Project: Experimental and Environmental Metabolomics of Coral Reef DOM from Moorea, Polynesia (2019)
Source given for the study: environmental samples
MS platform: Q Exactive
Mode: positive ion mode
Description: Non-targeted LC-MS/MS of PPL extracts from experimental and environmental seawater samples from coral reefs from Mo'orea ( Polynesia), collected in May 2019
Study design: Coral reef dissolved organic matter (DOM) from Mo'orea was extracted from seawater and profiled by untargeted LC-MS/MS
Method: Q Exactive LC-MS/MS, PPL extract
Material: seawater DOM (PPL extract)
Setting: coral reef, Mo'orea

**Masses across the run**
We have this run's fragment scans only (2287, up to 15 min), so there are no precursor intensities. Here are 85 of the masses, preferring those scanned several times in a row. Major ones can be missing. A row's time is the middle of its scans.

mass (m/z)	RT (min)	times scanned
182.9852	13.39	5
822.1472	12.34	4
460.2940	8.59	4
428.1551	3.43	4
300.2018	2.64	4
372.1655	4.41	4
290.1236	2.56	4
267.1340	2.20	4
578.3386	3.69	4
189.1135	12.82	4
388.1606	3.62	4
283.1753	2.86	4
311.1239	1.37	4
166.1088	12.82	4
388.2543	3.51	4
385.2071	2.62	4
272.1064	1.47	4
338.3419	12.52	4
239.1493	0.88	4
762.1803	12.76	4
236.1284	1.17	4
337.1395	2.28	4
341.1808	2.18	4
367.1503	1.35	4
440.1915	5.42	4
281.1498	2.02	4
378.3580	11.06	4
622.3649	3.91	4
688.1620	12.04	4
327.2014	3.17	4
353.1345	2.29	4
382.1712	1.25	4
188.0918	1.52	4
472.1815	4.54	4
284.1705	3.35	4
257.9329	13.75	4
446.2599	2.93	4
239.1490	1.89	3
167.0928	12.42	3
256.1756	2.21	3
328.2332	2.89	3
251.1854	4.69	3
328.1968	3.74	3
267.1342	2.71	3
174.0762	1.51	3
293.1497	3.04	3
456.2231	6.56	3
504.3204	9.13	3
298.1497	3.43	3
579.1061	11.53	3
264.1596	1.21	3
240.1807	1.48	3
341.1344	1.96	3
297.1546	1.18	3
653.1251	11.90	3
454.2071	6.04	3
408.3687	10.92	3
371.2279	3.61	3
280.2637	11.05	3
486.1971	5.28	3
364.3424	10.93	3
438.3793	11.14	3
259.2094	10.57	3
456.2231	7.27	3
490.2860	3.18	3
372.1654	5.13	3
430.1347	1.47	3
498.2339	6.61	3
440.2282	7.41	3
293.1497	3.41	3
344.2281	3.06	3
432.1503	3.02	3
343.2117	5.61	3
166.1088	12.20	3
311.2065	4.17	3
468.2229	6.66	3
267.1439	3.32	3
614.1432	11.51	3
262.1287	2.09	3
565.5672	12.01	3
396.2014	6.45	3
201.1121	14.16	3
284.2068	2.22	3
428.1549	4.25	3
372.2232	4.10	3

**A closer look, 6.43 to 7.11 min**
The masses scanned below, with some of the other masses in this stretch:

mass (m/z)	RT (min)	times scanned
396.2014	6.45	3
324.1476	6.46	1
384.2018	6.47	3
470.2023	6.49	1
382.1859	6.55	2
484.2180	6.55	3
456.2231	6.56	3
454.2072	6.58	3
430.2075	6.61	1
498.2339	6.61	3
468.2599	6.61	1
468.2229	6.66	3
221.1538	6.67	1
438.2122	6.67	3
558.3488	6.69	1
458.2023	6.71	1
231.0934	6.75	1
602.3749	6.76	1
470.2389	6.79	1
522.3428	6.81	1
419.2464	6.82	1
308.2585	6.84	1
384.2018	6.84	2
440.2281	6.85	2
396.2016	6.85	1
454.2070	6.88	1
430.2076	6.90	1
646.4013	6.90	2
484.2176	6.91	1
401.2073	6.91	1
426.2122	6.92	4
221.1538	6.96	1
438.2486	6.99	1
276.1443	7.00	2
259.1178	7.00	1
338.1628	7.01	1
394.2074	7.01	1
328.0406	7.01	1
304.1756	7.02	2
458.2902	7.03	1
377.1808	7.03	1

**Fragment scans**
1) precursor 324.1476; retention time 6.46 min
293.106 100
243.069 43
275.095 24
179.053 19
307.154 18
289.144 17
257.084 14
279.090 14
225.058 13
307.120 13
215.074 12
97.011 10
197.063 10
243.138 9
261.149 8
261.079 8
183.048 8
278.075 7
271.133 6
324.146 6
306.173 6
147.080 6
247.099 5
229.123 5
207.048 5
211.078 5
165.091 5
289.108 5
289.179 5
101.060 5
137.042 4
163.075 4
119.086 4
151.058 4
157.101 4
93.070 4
Precursor loses CH5N to 293.106, C2H7N to 279.090. Tentative formulas, best first: C13H26NO6S+, score 0.76; C16H23ClN3O2+, score 0.24. Top candidate: [M+H]+ of C13H25NO6S. If C13H26NO6S+: fragments: 293.106 C12H21O6S+, 279.090 C11H19O6S+, 275.095 C12H19O5S+, 261.079 C11H17O5S+, 257.084 C12H17O4S+, 243.069 C11H15O4S+, 225.058 C11H13O3S+, 215.074 C10H15O3S+, 211.078 C11H15O2S+, 207.048 C11H11O2S+, 197.063 C10H13O2S+, 179.053 C10H11OS+, 165.091 C10H13O2+, 147.080 C10H11O+, 101.060 C5H9O2+, 97.011 C5H5S+.

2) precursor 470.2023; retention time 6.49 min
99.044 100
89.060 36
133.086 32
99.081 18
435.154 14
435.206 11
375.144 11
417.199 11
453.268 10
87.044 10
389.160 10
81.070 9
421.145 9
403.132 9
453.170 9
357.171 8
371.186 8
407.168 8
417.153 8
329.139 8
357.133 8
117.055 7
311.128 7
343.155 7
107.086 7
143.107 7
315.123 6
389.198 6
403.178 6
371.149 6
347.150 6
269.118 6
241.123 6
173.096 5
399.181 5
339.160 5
C22H32NO10+; most likely C22H28O10 as [M+NH4]+. No structure assigned. Confidence 0.89.
Annotated peaks: 81.070 C6H9+ | 87.044 C4H7O2+ | 89.060 C4H9O2+ | 99.044 C5H7O2+ | 99.081 C6H11O+ | 107.086 C8H11+ | 117.055 C5H9O3+ | 133.086 C6H13O3+ | 143.107 C8H15O2+ | 173.096 C12H13O+ | 241.123 C16H17O2+ | 311.128 C19H19O4+ | 329.139 C19H21O5+ | 339.160 C21H23O4+ | 343.155 C20H23O5+ | 347.150 C19H23O6+ (loss of C3H9NO4) | 357.133 C20H21O6+ | 357.171 C21H25O5+ | 371.149 C21H23O6+ | 375.144 C20H23O7+ | 389.160 C21H25O7+ | 417.199 C19H31NO9+•

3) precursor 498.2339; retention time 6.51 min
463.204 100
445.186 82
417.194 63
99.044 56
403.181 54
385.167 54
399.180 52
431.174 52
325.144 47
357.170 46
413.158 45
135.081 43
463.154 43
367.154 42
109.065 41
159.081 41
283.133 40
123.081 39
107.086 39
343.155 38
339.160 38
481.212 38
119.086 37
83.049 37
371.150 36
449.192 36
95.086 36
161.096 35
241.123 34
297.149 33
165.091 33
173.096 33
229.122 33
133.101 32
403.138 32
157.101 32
C24H36NO10+; most likely C24H32O10 as [M+NH4]+. No structure assigned. Confidence 0.95.
Annotated peaks: 83.049 C5H7O+ | 95.086 C7H11+ | 99.044 C5H7O2+ | 107.086 C8H11+ | 109.065 C7H9O+ | 119.086 C9H11+ | 123.081 C8H11O+ | 133.101 C10H13+ | 135.081 C9H11O+ | 157.101 C12H13+ | 159.081 C11H11O+ | 161.096 C11H13O+ | 165.091 C10H13O2+ | 173.096 C12H13O+ | 229.122 C15H17O2+ | 241.123 C16H17O2+ | 339.160 C21H23O4+ | 357.170 C21H25O5+ | 367.154 C22H23O5+ | 371.150 C21H23O6+ | 399.180 C23H27O6+ | 403.138 C21H23O8+ | 413.158 C23H25O7+ | 445.186 C24H29O8+ (loss of 2 H2O + NH3)

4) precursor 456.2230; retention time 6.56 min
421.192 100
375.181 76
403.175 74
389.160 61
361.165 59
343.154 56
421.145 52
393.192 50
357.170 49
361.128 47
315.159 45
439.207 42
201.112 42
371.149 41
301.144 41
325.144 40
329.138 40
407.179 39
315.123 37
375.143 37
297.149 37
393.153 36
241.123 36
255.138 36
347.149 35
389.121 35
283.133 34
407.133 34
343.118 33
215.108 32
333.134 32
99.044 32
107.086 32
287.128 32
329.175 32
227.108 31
C22H34NO9+; most likely C22H30O9 as [M+NH4]+. No structure assigned. Confidence 0.98.
Annotated peaks: 99.044 C5H7O2+ | 107.086 C8H11+ | 201.112 C10H17O4+ | 215.108 C14H15O2+ | 227.108 C15H15O2+ | 241.123 C16H17O2+ | 297.149 C19H21O3+ | 315.159 C19H23O4+ | 325.144 C20H21O4+ | 329.138 C19H21O5+ | 329.175 C20H25O4+ | 343.118 C19H19O6+ | 343.154 C20H23O5+ | 347.149 C19H23O6+ | 357.170 C21H25O5+ | 361.128 C19H21O7+ | 361.165 C20H25O6+ | 371.149 C21H23O6+ | 375.181 C21H27O6+ | 389.160 C21H25O7+ | 393.192 C21H29O7+ (loss of CH5NO2) | 403.175 C22H27O7+ (loss of 2 H2O + NH3)

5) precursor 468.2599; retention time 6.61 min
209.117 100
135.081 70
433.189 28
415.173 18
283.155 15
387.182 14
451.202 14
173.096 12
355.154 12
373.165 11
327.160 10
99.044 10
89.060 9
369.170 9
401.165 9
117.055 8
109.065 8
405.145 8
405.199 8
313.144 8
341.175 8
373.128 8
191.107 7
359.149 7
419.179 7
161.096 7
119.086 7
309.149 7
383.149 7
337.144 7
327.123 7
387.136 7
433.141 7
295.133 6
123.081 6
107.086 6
Best ion formula, uncertain: C24H38NO8+. Confidence 0.84.
Annotated peaks: 89.060 C4H9O2+ | 99.044 C5H7O2+ | 107.086 C8H11+ | 109.065 C7H9O+ | 117.055 C5H9O3+ | 119.086 C9H11+ | 123.081 C8H11O+ | 135.081 C9H11O+ | 161.096 C11H13O+ | 173.096 C12H13O+ | 191.107 C12H15O2+ | 209.117 C12H17O3+ | 283.155 C15H23O5+ (loss of C9H15NO3) | 337.144 C21H21O4+ | 341.175 C21H25O4+ | 355.154 C21H23O5+ | 369.170 C22H25O5+ | 373.165 C21H25O6+
Chance of each structure for C24H34O8 [M+NH4]+: 0.19 CC(C)(c1ccc(OCC(O)CO)cc1)c1ccc(OCC(O)COCC(O)CO)cc1 | 0.09 CC(C)(c1ccc(OCC(O)CO)cc1)c1ccc(OCC(CO)OCC(O)CO)cc1 | 0.72 not listed

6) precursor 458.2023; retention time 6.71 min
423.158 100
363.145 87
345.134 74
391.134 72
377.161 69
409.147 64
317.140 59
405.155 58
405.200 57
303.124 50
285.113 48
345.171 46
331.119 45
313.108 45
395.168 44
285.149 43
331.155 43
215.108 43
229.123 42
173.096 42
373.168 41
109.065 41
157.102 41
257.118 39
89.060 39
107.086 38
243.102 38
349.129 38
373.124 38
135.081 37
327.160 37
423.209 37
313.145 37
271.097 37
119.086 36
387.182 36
Composition C21H32NO10+; not identified further. Confidence 0.99.
Annotated peaks: 89.060 C4H9O2+ | 107.086 C8H11+ | 109.065 C7H9O+ | 119.086 C9H11+ | 135.081 C9H11O+ | 157.102 C12H13+ | 173.096 C12H13O+ | 215.108 C14H15O2+ | 229.123 C15H17O2+ | 243.102 C15H15O3+ | 285.149 C18H21O3+ | 313.108 C18H17O5+ | 313.145 C19H21O4+ | 327.160 C20H23O4+ | 331.119 C18H19O6+ | 331.155 C19H23O5+ | 345.134 C19H21O6+ | 345.171 C20H25O5+ | 349.129 C18H21O7+ | 363.145 C19H23O7+ | 377.161 C20H25O7+ | 405.155 C21H25O8+ (loss of 2 H2O + NH3) | 405.200 C18H31NO9+•

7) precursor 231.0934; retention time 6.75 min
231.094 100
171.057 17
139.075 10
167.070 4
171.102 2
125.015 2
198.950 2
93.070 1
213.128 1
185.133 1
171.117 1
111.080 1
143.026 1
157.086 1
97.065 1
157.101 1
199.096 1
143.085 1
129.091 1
Best ion formula, uncertain: C14H16OP+.

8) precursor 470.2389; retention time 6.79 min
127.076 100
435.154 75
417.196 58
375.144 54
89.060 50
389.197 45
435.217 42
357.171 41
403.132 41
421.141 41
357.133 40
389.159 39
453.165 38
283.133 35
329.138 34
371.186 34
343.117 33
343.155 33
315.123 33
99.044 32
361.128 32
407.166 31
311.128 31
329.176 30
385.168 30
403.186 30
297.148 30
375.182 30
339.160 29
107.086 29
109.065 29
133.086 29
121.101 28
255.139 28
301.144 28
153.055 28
C23H36NO9+; most likely C23H32O9 as [M+NH4]+. No structure assigned. Confidence 0.88.
Annotated peaks: 89.060 C4H9O2+ | 99.044 C5H7O2+ | 107.086 C8H11+ | 109.065 C7H9O+ | 121.101 C9H13+ | 127.076 C7H11O2+ | 133.086 C6H13O3+ | 153.055 C8H9O3+ | 255.139 C17H19O2+ | 329.176 C20H25O4+ | 339.160 C21H23O4+ | 343.155 C20H23O5+ | 357.133 C20H21O6+ | 357.171 C21H25O5+ | 371.186 C22H27O5+ | 375.144 C20H23O7+ | 375.182 C21H27O6+ | 389.159 C21H25O7+ | 389.197 C22H29O6+

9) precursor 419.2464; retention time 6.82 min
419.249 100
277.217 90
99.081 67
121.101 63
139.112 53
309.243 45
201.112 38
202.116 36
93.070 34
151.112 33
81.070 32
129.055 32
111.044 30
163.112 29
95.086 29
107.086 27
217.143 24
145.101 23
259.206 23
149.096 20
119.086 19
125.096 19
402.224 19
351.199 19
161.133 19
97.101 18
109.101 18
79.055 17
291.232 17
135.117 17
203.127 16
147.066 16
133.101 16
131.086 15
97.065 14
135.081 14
C20H36NO8+; most likely C20H32O8 as [M+NH4]+. No structure assigned. What was isolated is the M+1 isotope of that ion. Confidence 0.81.

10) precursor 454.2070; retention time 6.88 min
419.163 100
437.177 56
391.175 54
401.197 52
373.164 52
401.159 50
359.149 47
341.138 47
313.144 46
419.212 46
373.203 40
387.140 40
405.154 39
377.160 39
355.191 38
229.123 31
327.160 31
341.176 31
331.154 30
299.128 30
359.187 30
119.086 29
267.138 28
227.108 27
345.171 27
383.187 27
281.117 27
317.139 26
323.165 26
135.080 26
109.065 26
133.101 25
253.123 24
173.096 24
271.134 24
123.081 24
C22H32NO9+; most likely C22H28O9 as [M+NH4]+. No structure assigned. Confidence 0.94.
Annotated peaks: 109.065 C7H9O+ | 119.086 C9H11+ | 123.081 C8H11O+ | 133.101 C10H13+ | 135.080 C9H11O+ | 173.096 C12H13O+ | 227.108 C15H15O2+ | 229.123 C15H17O2+ | 271.134 C17H19O3+ (loss of C5H13NO6) | 313.144 C19H21O4+ | 317.139 C18H21O5+ (loss of C4H11NO4) | 323.165 C21H23O3+ | 327.160 C20H23O4+ | 331.154 C19H23O5+ (loss of C3H9NO4) | 341.138 C20H21O5+ | 341.176 C21H25O4+ | 345.171 C20H25O5+ (loss of C2H7NO4) | 359.149 C20H23O6+ | 359.187 C21H27O5+ (loss of CH5NO4) | 373.164 C21H25O6+ | 377.160 C20H25O7+ (loss of C2H7NO2) | 391.175 C21H27O7+ (loss of CH5NO2) | 401.159 C22H25O7+ (loss of 2 H2O + NH3) | 405.154 C21H25O8+

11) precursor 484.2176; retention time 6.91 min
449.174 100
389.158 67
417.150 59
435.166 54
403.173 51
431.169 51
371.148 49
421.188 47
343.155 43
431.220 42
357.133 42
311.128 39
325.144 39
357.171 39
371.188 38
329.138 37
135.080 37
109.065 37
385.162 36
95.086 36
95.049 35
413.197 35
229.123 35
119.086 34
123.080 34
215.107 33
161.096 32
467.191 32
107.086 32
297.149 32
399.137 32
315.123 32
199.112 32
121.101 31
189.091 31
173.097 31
C23H34NO10+; most likely C23H30O10 as [M+NH4]+. No structure assigned. Confidence 0.94.
Annotated peaks: 95.049 C6H7O+ | 95.086 C7H11+ | 107.086 C8H11+ | 109.065 C7H9O+ | 119.086 C9H11+ | 121.101 C9H13+ | 123.080 C8H11O+ | 135.080 C9H11O+ | 161.096 C11H13O+ | 173.097 C12H13O+ | 189.091 C12H13O2+ | 199.112 C14H15O+ | 215.107 C14H15O2+ | 229.123 C15H17O2+ | 325.144 C20H21O4+ | 343.155 C20H23O5+ | 357.133 C20H21O6+ | 357.171 C21H25O5+ | 389.158 C21H25O7+ | 431.169 C23H27O8+ (loss of 2 H2O + NH3) | 435.166 C22H27O9+ | 467.191 C23H31O10+ (loss of NH3)

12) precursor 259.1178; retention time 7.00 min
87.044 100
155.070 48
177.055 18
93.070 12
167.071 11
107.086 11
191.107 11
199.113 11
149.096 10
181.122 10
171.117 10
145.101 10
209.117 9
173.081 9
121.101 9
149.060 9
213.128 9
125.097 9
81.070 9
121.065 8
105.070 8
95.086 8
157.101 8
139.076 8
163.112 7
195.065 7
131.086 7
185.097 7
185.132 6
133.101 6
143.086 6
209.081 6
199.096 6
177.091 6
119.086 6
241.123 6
C12H19O6+; most likely C12H18O6 as [M+H]+. No structure assigned. Confidence 0.86.
Annotated peaks: 81.070 C6H9+ (loss of C6H10O6) | 87.044 C4H7O2+ (loss of C8H12O4) | 93.070 C7H9+ (loss of C5H10O6) | 95.086 C7H11+ (loss of C5H8O6) | 105.070 C8H9+ (loss of C4H10O6) | 107.086 C8H11+ (loss of C4H8O6) | 119.086 C9H11+ (loss of C3H8O6) | 121.065 C8H9O+ (loss of C4H10O5) | 121.101 C9H13+ (loss of C3H6O6) | 125.097 C8H13O+ (loss of C4H6O5) | 131.086 C10H11+ | 133.101 C10H13+ (loss of C2H6O6) | 139.076 C8H11O2+ (loss of C4H8O4) | 143.086 C11H11+ | 145.101 C11H13+ | 149.060 C9H9O2+ | 149.096 C10H13O+ (loss of C2H6O5) | 155.070 C8H11O3+ (loss of C4H8O3) | 163.112 C11H15O+ (loss of CH4O5) | 167.071 C9H11O3+ (loss of C3H8O3) | 173.081 C8H13O4+ (loss of C4H6O2) | 177.055 C10H9O3+ | 177.091 C11H13O2+ | 181.122 C11H17O2+ (loss of CH2O4) | 195.065 C10H11O4+ | 199.096 C10H15O4+ (loss of C2H4O2) | 209.081 C11H13O4+

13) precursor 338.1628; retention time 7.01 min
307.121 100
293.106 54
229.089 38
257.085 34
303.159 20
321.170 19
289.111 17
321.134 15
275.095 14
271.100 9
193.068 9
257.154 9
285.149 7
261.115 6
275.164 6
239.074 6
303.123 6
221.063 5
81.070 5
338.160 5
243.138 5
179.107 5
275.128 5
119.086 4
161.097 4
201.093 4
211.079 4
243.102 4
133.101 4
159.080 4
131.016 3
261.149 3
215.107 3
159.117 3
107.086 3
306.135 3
Best ion formula, uncertain: C14H28NO6S+. The call may need more than this one scan. Confidence 0.66.
Annotated peaks: 81.070 C6H9+ | 179.107 C11H15O2+ | 193.068 C11H13OS+ | 221.063 C12H13O2S+ | 229.089 C11H17O3S+ | 239.074 C12H15O3S+ | 257.085 C12H17O4S+ | 261.115 C12H21O4S+ (loss of C2H7NO2) | 271.100 C13H19O4S+ | 275.095 C12H19O5S+ | 289.111 C13H21O5S+ | 293.106 C12H21O6S+ (loss of C2H7N) | 307.121 C13H23O6S+ (loss of CH5N) | 338.160 C14H28NO6S+ precursor

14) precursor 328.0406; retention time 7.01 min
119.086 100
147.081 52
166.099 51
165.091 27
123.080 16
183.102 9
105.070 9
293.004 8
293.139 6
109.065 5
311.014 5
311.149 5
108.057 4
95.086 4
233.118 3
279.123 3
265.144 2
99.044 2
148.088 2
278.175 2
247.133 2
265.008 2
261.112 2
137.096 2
Small ions: 123.080 C8H11O+, 119.086 C9H11+, 109.065 C7H9O+, 105.070 C8H9+. Tentative formulas, best first: C14H15ClNO4S+, score 0.35.

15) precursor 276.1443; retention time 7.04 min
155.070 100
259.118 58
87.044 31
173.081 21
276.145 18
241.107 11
Comes out with scan 12, and the two masses fit one molecule, C12H18O6, as [M+H]+ there and [M+NH4]+ here. So this ion is probably C12H22NO6+.
Annotated peaks: 87.044 C4H7O2+ (loss of C8H15NO4) | 155.070 C8H11O3+ (loss of C4H11NO3) | 173.081 C8H13O4+ (loss of C4H9NO2) | 241.107 C12H17O5+ (loss of H2O + NH3) | 259.118 C12H19O6+ (loss of NH3) | 276.145 C12H22NO6+ precursor

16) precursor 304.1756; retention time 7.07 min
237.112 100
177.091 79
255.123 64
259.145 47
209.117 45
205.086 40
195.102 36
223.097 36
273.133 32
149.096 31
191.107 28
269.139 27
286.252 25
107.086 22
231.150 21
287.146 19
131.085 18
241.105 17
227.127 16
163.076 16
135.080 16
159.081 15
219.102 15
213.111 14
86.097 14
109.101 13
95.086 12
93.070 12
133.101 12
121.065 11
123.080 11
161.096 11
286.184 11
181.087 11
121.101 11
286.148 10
C14H26NO6+; most likely C14H22O6 as [M+NH4]+. No structure assigned. A better scan would help confirm this. Confidence 0.85.
Annotated peaks: 93.070 C7H9+ | 95.086 C7H11+ | 107.086 C8H11+ (loss of C6H15NO6) | 109.101 C8H13+ (loss of C6H13NO6) | 121.065 C8H9O+ | 121.101 C9H13+ (loss of C5H13NO6) | 123.080 C8H11O+ (loss of C6H15NO5) | 131.085 C10H11+ | 133.101 C10H13+ | 135.080 C9H11O+ | 149.096 C10H13O+ | 159.081 C11H11O+ | 161.096 C11H13O+ | 163.076 C10H11O2+ | 177.091 C11H13O2+ | 191.107 C12H15O2+ | 195.102 C11H15O3+ | 205.086 C12H13O3+ | 209.117 C12H17O3+ | 219.102 C13H15O3+ | 223.097 C12H15O4+ | 227.127 C12H19O4+ (loss of C2H7NO2) | 237.112 C13H17O4+ | 255.123 C13H19O5+ | 269.139 C14H21O5+ (loss of H2O + NH3) | 273.133 C13H21O6+ (loss of CH5N)

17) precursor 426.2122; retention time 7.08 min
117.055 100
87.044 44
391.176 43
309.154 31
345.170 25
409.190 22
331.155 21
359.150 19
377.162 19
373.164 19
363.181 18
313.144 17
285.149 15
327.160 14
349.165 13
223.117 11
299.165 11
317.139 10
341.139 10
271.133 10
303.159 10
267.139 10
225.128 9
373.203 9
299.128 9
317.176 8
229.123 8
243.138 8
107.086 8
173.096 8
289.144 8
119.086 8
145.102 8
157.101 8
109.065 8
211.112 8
C21H32NO8+; most likely C21H28O8 as [M+NH4]+. No structure assigned. Confidence 0.95.
Annotated peaks: 87.044 C4H7O2+ | 107.086 C8H11+ | 109.065 C7H9O+ | 117.055 C5H9O3+ | 119.086 C9H11+ | 145.102 C11H13+ | 157.101 C12H13+ | 173.096 C12H13O+ | 211.112 C15H15O+ | 223.117 C9H19O6+ | 225.128 C16H17O+ | 229.123 C15H17O2+ (loss of C6H15NO6) | 243.138 C16H19O2+ (loss of C5H13NO6) | 267.139 C18H19O2+ | 285.149 C18H21O3+ | 289.144 C17H21O4+ (loss of C4H11NO4) | 299.128 C18H19O4+ | 299.165 C19H23O3+ | 303.159 C18H23O4+ (loss of C3H9NO4) | 309.154 C13H25O8+ (loss of C8H7N) | 313.144 C19H21O4+ | 317.139 C18H21O5+ | 317.176 C19H25O4+ (loss of C2H7NO4) | 327.160 C20H23O4+ | 331.155 C19H23O5+ | 341.139 C20H21O5+ | 345.170 C20H25O5+ | 349.165 C19H25O6+ (loss of C2H7NO2) | 359.150 C20H23O6+ | 363.181 C20H27O6+ (loss of CH5NO2) | 373.164 C21H25O6+ (loss of 2 H2O + NH3) | 391.176 C21H27O7+ (loss of H2O + NH3)

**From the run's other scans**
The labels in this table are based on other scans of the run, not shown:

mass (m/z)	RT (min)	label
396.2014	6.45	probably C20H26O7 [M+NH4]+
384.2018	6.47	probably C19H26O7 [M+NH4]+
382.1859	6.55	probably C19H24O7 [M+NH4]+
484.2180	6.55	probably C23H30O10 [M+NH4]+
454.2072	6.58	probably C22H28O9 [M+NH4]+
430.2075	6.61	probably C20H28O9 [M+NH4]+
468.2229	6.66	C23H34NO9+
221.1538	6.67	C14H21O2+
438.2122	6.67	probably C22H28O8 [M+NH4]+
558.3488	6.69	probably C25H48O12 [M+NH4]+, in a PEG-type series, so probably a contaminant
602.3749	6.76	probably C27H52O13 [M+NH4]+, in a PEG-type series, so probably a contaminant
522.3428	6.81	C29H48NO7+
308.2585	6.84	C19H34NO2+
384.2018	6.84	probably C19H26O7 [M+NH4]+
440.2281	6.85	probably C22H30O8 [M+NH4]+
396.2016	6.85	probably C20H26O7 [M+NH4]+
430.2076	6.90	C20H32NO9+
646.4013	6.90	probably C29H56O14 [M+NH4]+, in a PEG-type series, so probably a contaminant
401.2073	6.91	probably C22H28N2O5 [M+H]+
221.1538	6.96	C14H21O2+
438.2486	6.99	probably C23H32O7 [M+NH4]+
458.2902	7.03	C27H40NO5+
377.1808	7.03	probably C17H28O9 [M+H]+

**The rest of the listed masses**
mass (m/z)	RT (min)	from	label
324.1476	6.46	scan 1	unknown
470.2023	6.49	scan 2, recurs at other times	probably C22H28O10 [M+NH4]+ (perhaps background, or a peak's tail)
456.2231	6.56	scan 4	probably C22H30O9 [M+NH4]+
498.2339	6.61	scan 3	probably C24H32O10 [M+NH4]+
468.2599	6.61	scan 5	tentatively C24H38NO8+
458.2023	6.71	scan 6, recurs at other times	C21H32NO10+ (perhaps background, or a peak's tail)
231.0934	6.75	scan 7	tentatively C14H16OP+
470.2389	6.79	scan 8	probably C23H32O9 [M+NH4]+
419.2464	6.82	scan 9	perhaps an isotope peak of C20H36NO8+
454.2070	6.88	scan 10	probably C22H28O9 [M+NH4]+
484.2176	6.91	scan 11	probably C23H30O10 [M+NH4]+
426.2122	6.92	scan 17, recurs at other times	probably C21H28O8 [M+NH4]+ (perhaps background, or a peak's tail)
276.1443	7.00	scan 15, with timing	probably [M+NH4]+ of the molecule that gives 259.1178 (C12H18O6)
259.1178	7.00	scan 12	probably C12H18O6 [M+H]+
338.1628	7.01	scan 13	tentatively C14H28NO6S+
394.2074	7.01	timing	probably [M+NH4]+ of the molecule that gives 377.1808 (C17H28O9)
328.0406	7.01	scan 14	unknown
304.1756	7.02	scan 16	probably C14H22O6 [M+NH4]+

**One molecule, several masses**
- At 7.00 min, 2 masses probably come from one molecule, C12H18O6: 259.1178 [M+H]+ and 276.1443 [M+NH4]+.
- At 7.03 min, 2 masses probably come from one molecule, C17H28O9: 377.1808 [M+H]+ and 394.2074 [M+NH4]+.